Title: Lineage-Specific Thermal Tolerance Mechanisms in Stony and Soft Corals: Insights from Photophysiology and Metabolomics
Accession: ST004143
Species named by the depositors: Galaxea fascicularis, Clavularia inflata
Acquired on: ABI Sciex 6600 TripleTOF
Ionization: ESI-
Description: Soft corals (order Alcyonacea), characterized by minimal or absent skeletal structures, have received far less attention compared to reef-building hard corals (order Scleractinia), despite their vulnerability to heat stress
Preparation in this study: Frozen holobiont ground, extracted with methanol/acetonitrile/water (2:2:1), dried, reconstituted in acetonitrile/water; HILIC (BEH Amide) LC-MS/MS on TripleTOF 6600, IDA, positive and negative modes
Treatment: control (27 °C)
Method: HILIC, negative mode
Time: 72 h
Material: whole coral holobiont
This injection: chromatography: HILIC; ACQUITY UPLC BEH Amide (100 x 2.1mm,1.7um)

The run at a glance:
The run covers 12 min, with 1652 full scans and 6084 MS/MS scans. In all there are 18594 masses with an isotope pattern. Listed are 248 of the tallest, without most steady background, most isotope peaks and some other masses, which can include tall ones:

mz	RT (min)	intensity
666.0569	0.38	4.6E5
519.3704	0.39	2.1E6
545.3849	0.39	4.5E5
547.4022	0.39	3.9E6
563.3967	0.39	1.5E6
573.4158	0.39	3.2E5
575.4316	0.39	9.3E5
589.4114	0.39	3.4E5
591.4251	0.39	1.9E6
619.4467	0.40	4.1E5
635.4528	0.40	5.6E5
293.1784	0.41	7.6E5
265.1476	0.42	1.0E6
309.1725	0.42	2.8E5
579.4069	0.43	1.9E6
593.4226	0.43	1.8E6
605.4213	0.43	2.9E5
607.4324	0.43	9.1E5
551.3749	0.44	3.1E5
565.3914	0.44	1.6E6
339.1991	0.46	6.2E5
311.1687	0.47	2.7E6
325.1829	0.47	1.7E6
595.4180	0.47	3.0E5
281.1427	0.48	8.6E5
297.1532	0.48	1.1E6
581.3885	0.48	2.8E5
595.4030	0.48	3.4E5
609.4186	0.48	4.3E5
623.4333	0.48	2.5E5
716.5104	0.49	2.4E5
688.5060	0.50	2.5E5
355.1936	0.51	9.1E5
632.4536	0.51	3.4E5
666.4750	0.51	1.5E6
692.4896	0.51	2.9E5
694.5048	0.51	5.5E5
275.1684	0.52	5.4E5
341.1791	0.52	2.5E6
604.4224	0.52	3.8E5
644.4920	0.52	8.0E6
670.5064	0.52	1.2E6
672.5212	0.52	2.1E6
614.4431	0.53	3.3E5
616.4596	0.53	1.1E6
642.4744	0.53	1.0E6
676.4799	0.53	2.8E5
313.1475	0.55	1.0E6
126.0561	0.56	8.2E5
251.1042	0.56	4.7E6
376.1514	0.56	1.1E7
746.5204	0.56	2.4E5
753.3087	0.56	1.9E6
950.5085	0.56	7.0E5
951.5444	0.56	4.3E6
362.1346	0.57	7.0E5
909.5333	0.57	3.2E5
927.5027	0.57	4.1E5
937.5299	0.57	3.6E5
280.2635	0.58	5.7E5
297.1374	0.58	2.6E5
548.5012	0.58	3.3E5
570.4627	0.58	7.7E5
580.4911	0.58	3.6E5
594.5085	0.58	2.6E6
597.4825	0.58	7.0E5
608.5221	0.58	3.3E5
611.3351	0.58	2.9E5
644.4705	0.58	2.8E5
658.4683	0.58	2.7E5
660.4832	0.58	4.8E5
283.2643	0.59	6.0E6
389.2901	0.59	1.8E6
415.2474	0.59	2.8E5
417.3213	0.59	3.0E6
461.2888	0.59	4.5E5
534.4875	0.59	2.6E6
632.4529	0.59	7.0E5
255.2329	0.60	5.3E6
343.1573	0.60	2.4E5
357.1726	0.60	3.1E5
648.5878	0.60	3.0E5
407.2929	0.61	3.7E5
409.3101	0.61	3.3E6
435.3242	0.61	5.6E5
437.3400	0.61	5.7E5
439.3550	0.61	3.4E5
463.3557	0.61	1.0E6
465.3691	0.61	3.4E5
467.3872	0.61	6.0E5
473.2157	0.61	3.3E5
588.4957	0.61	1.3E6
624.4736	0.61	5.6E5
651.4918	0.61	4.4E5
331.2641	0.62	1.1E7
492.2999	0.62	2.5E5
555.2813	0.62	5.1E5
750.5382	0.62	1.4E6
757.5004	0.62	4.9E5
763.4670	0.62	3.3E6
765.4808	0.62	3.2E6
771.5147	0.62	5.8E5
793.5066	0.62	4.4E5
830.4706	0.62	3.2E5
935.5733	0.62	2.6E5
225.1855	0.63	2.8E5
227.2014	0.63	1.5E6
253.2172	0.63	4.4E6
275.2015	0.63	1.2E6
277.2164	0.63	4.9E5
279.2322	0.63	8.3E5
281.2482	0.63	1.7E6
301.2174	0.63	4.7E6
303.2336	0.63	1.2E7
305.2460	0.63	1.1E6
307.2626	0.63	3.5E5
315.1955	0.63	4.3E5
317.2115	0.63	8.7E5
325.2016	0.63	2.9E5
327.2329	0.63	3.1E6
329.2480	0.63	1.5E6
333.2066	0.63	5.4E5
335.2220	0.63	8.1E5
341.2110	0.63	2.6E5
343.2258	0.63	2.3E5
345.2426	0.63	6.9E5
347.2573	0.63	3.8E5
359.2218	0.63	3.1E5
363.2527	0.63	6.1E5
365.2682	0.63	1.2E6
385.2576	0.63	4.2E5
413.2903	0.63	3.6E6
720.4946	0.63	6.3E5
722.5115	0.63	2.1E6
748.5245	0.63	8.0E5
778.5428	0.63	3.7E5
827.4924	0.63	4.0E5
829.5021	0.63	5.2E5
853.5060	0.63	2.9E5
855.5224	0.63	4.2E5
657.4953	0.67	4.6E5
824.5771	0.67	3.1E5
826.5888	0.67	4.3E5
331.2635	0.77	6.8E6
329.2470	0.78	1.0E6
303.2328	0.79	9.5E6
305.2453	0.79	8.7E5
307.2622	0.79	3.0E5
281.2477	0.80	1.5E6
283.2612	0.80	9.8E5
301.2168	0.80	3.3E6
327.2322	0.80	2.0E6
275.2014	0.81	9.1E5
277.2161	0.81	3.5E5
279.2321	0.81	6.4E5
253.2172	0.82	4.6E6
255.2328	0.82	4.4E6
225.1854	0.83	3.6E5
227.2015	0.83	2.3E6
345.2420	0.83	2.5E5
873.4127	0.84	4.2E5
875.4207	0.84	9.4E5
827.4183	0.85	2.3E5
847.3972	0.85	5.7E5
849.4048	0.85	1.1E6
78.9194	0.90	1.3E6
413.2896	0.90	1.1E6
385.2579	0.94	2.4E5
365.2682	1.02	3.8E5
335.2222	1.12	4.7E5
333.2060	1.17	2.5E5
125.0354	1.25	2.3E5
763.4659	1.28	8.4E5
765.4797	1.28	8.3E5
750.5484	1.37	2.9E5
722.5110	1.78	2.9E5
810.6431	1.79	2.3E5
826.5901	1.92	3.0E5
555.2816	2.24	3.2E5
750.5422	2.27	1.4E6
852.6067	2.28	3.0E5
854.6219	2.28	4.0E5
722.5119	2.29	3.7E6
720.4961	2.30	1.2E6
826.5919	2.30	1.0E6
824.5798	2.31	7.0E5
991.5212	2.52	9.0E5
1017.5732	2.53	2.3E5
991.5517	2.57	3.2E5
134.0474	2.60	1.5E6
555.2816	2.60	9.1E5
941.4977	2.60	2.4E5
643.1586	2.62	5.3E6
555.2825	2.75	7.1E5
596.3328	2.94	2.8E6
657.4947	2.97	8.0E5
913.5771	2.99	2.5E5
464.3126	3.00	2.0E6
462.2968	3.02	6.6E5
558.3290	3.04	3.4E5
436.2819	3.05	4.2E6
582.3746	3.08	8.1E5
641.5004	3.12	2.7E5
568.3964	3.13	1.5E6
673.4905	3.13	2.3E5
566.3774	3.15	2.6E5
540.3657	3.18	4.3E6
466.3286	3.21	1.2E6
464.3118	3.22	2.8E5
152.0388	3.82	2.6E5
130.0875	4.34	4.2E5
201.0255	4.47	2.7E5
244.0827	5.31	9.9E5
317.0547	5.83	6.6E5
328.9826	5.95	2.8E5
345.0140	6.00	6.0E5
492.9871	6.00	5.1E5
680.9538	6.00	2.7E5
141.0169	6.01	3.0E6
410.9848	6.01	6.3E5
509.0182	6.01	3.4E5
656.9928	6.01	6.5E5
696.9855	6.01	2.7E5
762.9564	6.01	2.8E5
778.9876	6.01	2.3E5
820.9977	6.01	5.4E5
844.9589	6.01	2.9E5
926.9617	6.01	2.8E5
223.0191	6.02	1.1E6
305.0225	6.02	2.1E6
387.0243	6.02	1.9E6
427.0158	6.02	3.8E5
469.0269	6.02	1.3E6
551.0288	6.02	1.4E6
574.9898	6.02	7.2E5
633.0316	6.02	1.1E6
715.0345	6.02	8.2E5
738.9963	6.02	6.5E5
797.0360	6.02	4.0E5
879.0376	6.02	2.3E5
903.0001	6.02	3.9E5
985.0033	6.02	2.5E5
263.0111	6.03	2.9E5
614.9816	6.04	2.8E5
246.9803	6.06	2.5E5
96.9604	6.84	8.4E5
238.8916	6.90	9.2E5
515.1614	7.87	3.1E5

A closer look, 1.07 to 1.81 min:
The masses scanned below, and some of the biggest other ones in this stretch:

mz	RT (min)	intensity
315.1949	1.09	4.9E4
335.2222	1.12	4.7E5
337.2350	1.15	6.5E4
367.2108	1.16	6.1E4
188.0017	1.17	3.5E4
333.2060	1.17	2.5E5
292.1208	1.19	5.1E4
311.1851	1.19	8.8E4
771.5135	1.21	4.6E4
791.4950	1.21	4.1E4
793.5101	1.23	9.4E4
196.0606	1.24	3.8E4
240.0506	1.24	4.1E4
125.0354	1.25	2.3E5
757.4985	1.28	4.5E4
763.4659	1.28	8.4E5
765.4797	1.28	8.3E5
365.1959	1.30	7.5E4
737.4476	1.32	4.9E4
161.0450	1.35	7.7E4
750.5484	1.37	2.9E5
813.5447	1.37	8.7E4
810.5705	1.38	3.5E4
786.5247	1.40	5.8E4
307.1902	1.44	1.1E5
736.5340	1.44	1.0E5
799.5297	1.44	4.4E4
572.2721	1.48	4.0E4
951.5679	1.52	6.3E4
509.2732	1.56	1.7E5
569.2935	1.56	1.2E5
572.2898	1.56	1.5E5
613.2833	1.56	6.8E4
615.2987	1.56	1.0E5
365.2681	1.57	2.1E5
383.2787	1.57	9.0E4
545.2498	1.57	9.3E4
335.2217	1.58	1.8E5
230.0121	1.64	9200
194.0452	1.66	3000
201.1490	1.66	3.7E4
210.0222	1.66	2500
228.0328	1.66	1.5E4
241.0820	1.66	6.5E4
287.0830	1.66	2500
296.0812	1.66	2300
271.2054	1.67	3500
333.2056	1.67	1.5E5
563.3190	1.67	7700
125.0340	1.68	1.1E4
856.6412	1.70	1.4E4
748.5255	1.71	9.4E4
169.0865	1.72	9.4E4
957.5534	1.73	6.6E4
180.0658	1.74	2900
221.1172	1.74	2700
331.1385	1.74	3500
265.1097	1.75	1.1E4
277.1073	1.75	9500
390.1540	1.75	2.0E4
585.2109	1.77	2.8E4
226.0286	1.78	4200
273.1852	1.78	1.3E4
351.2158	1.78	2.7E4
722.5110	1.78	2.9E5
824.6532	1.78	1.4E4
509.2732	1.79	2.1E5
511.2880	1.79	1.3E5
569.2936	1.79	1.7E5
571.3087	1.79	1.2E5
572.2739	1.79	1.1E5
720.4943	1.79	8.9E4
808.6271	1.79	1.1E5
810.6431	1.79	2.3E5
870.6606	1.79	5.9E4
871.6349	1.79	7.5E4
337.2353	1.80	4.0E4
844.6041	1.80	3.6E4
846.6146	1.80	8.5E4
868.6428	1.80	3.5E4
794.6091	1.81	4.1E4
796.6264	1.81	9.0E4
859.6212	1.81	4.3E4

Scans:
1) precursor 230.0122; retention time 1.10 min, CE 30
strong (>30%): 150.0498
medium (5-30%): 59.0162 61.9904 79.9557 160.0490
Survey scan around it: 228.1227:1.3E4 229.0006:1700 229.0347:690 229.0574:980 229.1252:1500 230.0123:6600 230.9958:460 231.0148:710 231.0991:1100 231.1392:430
Tentative composition C8H8NO5S-. Some main peaks are unassigned, so the spectrum may be mixed.

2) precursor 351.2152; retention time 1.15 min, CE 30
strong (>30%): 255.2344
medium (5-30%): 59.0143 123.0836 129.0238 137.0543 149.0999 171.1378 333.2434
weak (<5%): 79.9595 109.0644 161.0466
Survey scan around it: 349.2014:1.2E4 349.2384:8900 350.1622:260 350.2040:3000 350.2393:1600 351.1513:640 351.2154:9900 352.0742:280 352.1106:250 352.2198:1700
The ion is C20H31O5-. A better scan would help confirm this.

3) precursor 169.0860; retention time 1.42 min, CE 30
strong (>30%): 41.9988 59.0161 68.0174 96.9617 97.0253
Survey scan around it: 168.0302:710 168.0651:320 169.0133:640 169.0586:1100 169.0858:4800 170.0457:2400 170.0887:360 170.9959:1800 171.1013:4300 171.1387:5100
Ion C9H13O3-, likely [M-H]- of C9H14O3; structure open. Some main peaks are unassigned, so the spectrum may be mixed.

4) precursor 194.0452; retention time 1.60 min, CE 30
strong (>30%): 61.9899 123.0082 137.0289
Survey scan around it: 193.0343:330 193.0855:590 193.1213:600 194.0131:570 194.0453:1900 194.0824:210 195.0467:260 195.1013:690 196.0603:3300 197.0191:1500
Tentative composition C9H8NO4-. A better scan would help confirm this. Some main peaks are unassigned, so the spectrum may be mixed.

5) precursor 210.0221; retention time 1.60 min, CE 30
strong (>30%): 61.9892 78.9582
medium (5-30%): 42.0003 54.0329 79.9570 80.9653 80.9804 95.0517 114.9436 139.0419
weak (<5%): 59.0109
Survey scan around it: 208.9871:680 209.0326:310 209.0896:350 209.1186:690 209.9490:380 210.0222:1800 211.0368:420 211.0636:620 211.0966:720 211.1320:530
Mass differences fit C5H7NO3 to 80.9804. Tentative composition C9H8NO3S-. Another ion of the same compound would help confirm this.

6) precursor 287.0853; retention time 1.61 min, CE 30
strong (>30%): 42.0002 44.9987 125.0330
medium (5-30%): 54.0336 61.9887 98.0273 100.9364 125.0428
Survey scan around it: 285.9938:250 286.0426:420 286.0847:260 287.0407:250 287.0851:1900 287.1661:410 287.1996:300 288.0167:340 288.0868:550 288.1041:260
Mass differences fit C6H10O5 to 125.0330. Tentative composition C11H15N2O7-. Another ion of the same compound would help confirm this.

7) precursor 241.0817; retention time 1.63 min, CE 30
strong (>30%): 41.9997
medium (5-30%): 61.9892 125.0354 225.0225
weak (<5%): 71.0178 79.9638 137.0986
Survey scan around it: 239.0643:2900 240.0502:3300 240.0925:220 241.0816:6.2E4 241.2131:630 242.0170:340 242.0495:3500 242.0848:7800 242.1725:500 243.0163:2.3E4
The ion is C10H13N2O5-. A better scan would help confirm this.

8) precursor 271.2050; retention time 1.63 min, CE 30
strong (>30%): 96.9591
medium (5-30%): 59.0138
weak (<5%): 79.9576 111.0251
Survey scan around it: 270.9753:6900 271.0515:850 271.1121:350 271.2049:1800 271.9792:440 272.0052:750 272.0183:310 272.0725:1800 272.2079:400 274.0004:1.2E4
Tentative composition C19H27O-. Another ion of the same compound would help confirm this. Some main peaks are unassigned, so the spectrum may be mixed. The spectrum may be mixed.

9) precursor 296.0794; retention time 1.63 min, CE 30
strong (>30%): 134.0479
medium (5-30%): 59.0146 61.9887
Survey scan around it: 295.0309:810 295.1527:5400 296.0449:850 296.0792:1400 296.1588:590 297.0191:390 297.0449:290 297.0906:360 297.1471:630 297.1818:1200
The ion is C11H14N5O3S-. A better scan would help confirm this. The spectrum may be mixed.

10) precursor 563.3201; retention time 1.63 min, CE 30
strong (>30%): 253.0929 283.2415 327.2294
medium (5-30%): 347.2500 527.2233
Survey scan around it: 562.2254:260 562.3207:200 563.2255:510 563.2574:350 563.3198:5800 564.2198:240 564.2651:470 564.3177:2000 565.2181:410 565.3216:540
Tentative composition C31H47O9-. A better scan would help confirm this. Some main peaks are unassigned, so the spectrum may be mixed.

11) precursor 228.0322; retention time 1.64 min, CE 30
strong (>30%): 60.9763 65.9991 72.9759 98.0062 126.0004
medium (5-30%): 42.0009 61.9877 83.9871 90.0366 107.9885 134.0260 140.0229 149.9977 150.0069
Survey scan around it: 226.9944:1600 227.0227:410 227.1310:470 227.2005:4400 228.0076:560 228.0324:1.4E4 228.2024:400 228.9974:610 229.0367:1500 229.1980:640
The ion is C9H10NO4S-.

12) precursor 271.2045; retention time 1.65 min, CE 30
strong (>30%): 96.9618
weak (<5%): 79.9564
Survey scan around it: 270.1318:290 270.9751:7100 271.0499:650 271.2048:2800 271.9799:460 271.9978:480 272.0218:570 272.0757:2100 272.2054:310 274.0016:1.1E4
Tentative composition C19H27O-. Possibly formed in the source. Some main peaks are unassigned, so the spectrum may be mixed. The spectrum may be mixed.

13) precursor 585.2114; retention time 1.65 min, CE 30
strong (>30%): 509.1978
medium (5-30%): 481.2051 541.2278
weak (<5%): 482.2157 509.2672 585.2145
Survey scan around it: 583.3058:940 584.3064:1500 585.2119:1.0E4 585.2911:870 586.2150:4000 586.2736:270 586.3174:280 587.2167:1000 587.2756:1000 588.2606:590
Tentative composition C35H29N4O5-.
Structure candidates for C35H30N4O5 [M-H]-, most likely first:
- C=CC1=C(C)c2cc3[nH]c(cc4nc(c5c6[nH]c(cc1n2)c(C)c6C(=O)C5C(=O)OC)C(C=CC(=O)O)=C4C)c(C)c3C=C: 0.44
- C=CC1=C(C)c2cc3[nH]c(c(C=CC4OO4)c3C)c3c4nc(cc5[nH]c(cc1n2)c(C)c5C=C)C(C)=C4C(=O)C3C(=O)OC: 0.04
- not listed: 0.52

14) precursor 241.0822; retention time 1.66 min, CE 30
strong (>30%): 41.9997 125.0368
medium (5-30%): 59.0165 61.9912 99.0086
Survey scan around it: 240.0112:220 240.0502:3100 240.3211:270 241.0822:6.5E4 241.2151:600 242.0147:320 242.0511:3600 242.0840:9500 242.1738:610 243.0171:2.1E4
The ion is C10H13N2O5-.

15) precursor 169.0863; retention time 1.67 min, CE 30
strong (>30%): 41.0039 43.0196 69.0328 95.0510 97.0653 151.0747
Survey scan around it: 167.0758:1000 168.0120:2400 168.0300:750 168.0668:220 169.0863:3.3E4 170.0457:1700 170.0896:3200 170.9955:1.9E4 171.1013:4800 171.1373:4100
Peaks explained: 97.0653 C6H9O-, 95.0510 C6H7O-, 43.0196 C2H3O-, 41.0039 C2HO-. The ion is C9H13O3-.

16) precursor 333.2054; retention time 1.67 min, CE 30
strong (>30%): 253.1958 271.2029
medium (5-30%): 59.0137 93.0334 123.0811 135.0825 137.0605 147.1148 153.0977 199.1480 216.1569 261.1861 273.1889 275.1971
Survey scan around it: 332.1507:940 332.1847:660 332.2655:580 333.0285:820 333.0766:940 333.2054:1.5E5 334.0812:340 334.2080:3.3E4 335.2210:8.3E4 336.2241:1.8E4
Ion C20H29O4-, likely [M-H]- of C20H30O4; structure open.

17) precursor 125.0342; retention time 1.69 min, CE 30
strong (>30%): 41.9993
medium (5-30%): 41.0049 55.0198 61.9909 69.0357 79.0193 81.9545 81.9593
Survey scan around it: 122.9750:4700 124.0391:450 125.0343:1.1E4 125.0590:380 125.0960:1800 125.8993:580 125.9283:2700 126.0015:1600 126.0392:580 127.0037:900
Elutes with scan 7, which has this ion among its fragments, so it may be a piece formed before the scan. From this scan alone: By mass alone: 79.0193 C5H3O-, 55.0198 C3H3O-. No confident formula. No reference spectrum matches.

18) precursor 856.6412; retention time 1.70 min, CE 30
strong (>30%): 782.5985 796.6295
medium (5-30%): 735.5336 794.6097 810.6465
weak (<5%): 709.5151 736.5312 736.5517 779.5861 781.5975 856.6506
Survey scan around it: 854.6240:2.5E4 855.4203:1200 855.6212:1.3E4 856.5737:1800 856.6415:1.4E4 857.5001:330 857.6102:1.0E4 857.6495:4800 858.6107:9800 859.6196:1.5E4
Tentative composition C48H91NO9P-.

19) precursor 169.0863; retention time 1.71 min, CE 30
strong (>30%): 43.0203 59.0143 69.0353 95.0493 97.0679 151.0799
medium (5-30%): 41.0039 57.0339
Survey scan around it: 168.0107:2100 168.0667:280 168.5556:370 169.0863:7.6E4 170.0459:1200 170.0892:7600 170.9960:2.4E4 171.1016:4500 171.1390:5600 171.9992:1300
Peaks explained: 95.0493 C6H7O-, 69.0353 C4H5O-, 59.0143 C2H3O2-. The ion is C9H13O3-.

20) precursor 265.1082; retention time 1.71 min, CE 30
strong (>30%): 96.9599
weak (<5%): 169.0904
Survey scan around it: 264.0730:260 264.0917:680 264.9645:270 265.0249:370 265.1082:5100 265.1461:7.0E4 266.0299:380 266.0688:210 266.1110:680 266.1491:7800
Ion C11H21O5S-, likely [M-H]- of C11H22O5S; structure open.
Structure candidates for C11H22O5S [M-H]-, most likely first:
- 3-oxoundecyl hydrogen sulfate, CCCCCCCCC(=O)CCOS(=O)(=O)O: 0.13
- not listed: 0.87

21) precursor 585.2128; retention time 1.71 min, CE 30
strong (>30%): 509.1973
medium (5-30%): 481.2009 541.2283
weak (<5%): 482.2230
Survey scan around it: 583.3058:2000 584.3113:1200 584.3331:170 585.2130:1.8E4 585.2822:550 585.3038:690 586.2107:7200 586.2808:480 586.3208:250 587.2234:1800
Tentative formulas, best first: C22H37N2O16- 0.35. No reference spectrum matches.

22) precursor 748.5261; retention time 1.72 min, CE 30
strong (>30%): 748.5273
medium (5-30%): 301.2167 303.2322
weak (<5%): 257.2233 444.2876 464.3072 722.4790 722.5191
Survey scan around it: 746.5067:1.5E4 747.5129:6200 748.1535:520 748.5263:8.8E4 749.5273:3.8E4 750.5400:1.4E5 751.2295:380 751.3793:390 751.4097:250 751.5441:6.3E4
Ion C43H75NO7P-, likely [M-H]- of C43H76NO7P; structure open.

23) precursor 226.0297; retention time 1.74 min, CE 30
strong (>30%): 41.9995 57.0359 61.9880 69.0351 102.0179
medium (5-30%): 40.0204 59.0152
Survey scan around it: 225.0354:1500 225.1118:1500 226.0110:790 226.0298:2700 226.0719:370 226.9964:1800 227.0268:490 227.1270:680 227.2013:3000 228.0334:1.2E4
By mass alone: 69.0351 C4H5O-, 40.0204 C2H2N-. No confident formula. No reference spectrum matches.

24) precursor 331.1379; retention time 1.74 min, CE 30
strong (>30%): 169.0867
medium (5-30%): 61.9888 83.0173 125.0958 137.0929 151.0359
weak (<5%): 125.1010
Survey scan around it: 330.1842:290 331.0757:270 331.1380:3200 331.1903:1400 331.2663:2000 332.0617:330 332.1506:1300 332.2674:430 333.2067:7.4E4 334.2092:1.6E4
Mass differences fit C6H10O5 to 169.0867. Tentative composition C15H23O8-. A better scan would help confirm this. The spectrum may be mixed.

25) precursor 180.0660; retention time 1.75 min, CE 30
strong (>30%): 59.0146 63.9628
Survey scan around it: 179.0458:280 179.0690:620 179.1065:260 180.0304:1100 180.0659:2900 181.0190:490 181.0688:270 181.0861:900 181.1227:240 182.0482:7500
Tentative composition C9H10NO3-. Another ion of the same compound would help confirm this. Some main peaks are unassigned, so the spectrum may be mixed.

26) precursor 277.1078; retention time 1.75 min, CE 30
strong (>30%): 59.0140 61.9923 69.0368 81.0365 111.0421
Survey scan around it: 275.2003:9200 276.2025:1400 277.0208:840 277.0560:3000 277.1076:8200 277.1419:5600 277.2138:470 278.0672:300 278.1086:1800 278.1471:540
Tentative composition C15H17O5-. Some main peaks are unassigned, so the spectrum may be mixed. The spectrum may be mixed.

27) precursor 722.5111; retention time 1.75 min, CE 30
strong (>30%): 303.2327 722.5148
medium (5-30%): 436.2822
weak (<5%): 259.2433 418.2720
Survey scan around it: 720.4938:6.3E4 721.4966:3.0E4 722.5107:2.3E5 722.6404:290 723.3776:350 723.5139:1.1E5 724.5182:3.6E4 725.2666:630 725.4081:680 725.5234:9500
Ion C41H73NO7P-, likely [M-H]- of C41H74NO7P; structure open.

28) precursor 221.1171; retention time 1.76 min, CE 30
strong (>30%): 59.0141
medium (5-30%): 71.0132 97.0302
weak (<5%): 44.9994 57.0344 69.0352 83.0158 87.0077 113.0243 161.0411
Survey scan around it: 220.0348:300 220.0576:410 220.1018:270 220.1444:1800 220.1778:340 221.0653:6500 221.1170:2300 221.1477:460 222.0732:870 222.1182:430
The ion is C13H17O3-.

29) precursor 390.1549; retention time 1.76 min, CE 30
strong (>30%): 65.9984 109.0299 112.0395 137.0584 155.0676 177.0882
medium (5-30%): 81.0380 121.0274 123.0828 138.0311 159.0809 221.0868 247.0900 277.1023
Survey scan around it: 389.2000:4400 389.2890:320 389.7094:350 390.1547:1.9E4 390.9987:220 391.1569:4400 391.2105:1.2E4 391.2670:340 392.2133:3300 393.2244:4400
Tentative composition C20H24NO7-. Another ion of the same compound would help confirm this.

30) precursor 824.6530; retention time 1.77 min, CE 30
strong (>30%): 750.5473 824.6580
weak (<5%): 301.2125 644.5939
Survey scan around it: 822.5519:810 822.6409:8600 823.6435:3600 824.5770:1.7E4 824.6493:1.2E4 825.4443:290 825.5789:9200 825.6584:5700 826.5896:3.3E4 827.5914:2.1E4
Tentative composition C48H90NO9-. Another ion of the same compound would help confirm this. Some main peaks are unassigned, so the spectrum may be mixed. The spectrum may be mixed.

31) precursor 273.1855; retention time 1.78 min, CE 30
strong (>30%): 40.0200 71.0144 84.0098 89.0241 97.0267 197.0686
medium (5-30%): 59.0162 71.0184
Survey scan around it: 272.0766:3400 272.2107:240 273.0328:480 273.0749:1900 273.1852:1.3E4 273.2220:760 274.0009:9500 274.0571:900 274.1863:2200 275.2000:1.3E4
Tentative composition C18H25O2-. Another ion of the same compound would help confirm this. Some main peaks are unassigned, so the spectrum may be mixed.

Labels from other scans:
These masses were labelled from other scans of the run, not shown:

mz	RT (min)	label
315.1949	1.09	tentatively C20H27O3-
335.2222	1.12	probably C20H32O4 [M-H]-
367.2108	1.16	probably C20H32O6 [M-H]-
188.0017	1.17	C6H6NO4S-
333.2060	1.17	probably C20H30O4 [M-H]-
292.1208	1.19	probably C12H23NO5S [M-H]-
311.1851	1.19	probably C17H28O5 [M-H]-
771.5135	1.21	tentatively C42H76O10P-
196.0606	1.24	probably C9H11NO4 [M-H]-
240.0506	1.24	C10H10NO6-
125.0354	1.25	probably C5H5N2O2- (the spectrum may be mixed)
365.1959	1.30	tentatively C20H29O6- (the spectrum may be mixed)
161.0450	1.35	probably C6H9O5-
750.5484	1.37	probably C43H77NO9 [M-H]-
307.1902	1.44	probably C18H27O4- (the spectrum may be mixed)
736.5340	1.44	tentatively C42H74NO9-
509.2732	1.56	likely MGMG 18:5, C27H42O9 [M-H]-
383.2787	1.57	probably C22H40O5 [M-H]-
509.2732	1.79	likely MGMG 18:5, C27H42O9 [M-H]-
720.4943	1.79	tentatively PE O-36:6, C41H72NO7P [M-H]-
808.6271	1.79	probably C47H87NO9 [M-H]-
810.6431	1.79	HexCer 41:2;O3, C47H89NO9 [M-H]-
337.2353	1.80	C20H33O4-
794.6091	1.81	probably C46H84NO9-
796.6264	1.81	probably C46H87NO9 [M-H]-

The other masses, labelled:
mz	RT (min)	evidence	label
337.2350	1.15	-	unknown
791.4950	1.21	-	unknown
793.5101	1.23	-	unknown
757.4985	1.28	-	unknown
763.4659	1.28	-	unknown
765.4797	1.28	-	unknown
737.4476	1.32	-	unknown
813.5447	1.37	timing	probably [M+NO3]- of the molecule that gives 750.5484 (C43H77NO9)
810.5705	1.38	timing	probably [M+CH3COO]- of the molecule that gives 750.5484 (C43H77NO9)
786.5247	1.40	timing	probably [M+Cl]- of the molecule that gives 750.5484 (C43H77NO9)
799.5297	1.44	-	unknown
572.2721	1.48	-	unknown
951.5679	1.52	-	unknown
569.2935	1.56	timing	probably [M+CH3COO]- of the molecule that gives 509.2732 (likely MGMG 18:5)
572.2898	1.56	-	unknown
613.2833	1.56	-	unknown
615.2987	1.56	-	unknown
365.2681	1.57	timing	probably [M-H-H2O]- of the molecule that gives 383.2787 (C22H40O5)
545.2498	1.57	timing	probably [M+Cl]- of the molecule that gives 509.2732 (likely MGMG 18:5)
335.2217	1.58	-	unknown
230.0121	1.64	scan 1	tentatively C8H8NO5S- (the spectrum may be mixed)
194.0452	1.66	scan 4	tentatively C9H8NO4- (the spectrum may be mixed)
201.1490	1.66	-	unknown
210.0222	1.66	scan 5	tentatively C9H8NO3S-
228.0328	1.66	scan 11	C9H10NO4S-
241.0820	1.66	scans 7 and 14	probably C10H13N2O5-
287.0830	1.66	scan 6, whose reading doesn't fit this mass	unknown
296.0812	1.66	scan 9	probably C11H14N5O3S- (the spectrum may be mixed)
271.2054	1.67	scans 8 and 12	tentatively C19H27O- (the spectrum may be mixed)
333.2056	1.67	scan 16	probably C20H30O4 [M-H]-
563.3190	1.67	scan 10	tentatively C31H47O9- (the spectrum may be mixed)
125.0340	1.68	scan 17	unknown
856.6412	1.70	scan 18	tentatively C48H91NO9P-
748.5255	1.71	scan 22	probably C43H76NO7P [M-H]-
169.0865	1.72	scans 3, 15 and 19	probably C9H14O3 [M-H]- (the spectrum may be mixed)
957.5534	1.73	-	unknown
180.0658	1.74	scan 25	tentatively C9H10NO3- (the spectrum may be mixed)
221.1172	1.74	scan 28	C13H17O3-
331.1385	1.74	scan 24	tentatively C15H23O8- (the spectrum may be mixed)
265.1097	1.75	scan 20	probably C11H22O5S [M-H]-
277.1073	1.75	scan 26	tentatively C15H17O5- (the spectrum may be mixed)
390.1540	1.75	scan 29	tentatively C20H24NO7-
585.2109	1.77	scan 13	tentatively C35H29N4O5-
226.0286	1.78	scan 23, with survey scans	probably an isotope peak of 224.0318
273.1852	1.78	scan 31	tentatively C18H25O2- (the spectrum may be mixed)
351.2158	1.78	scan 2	probably C20H31O5-
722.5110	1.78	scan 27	probably C41H74NO7P [M-H]-
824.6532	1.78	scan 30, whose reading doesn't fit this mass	unknown
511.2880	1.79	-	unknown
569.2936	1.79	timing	probably [M+CH3COO]- of the molecule that gives 509.2732 (likely MGMG 18:5)
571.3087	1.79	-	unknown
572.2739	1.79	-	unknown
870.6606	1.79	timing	probably [M+CH3COO]- of the molecule that gives 810.6431 (HexCer 41:2;O3)
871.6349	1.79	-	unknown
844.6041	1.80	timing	probably [M+Cl]- of the molecule that gives 808.6271 (C47H87NO9)
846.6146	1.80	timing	probably [M+Cl]- of the molecule that gives 810.6431 (HexCer 41:2;O3)
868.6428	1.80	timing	probably [M+CH3COO]- of the molecule that gives 808.6271 (C47H87NO9)
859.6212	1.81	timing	probably [M+NO3]- of the molecule that gives 796.6264 (C46H87NO9)

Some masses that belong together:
- At 1.37 min, 4 masses probably come from one molecule, C43H77NO9: 750.5484 [M-H]-, 810.5705 [M+CH3COO]-, 786.5247 [M+Cl]- and 813.5447 [M+NO3]-.
- At 1.56 min, 3 masses probably come from one molecule, likely MGMG 18:5 (C27H42O9): 509.2732 [M-H]-, 569.2935 [M+CH3COO]- and 545.2498 [M+Cl]-.
- At 1.57 min, 2 masses probably come from one molecule, C22H40O5: 383.2787 [M-H]- and 365.2681 [M-H-H2O]-.
- At 1.79 min, 3 masses probably come from one molecule, HexCer 41:2;O3 (C47H89NO9): 810.6431 [M-H]-, 870.6606 [M+CH3COO]- and 846.6146 [M+Cl]-.
- At 1.79 min, 2 masses probably come from one molecule, likely MGMG 18:5 (C27H42O9): 509.2732 [M-H]- and 569.2936 [M+CH3COO]-.
- At 1.79 min, 3 masses probably come from one molecule, C47H87NO9: 808.6271 [M-H]-, 868.6428 [M+CH3COO]- and 844.6041 [M+Cl]-.
- At 1.81 min, 2 masses probably come from one molecule, C46H87NO9: 796.6264 [M-H]- and 859.6212 [M+NO3]-.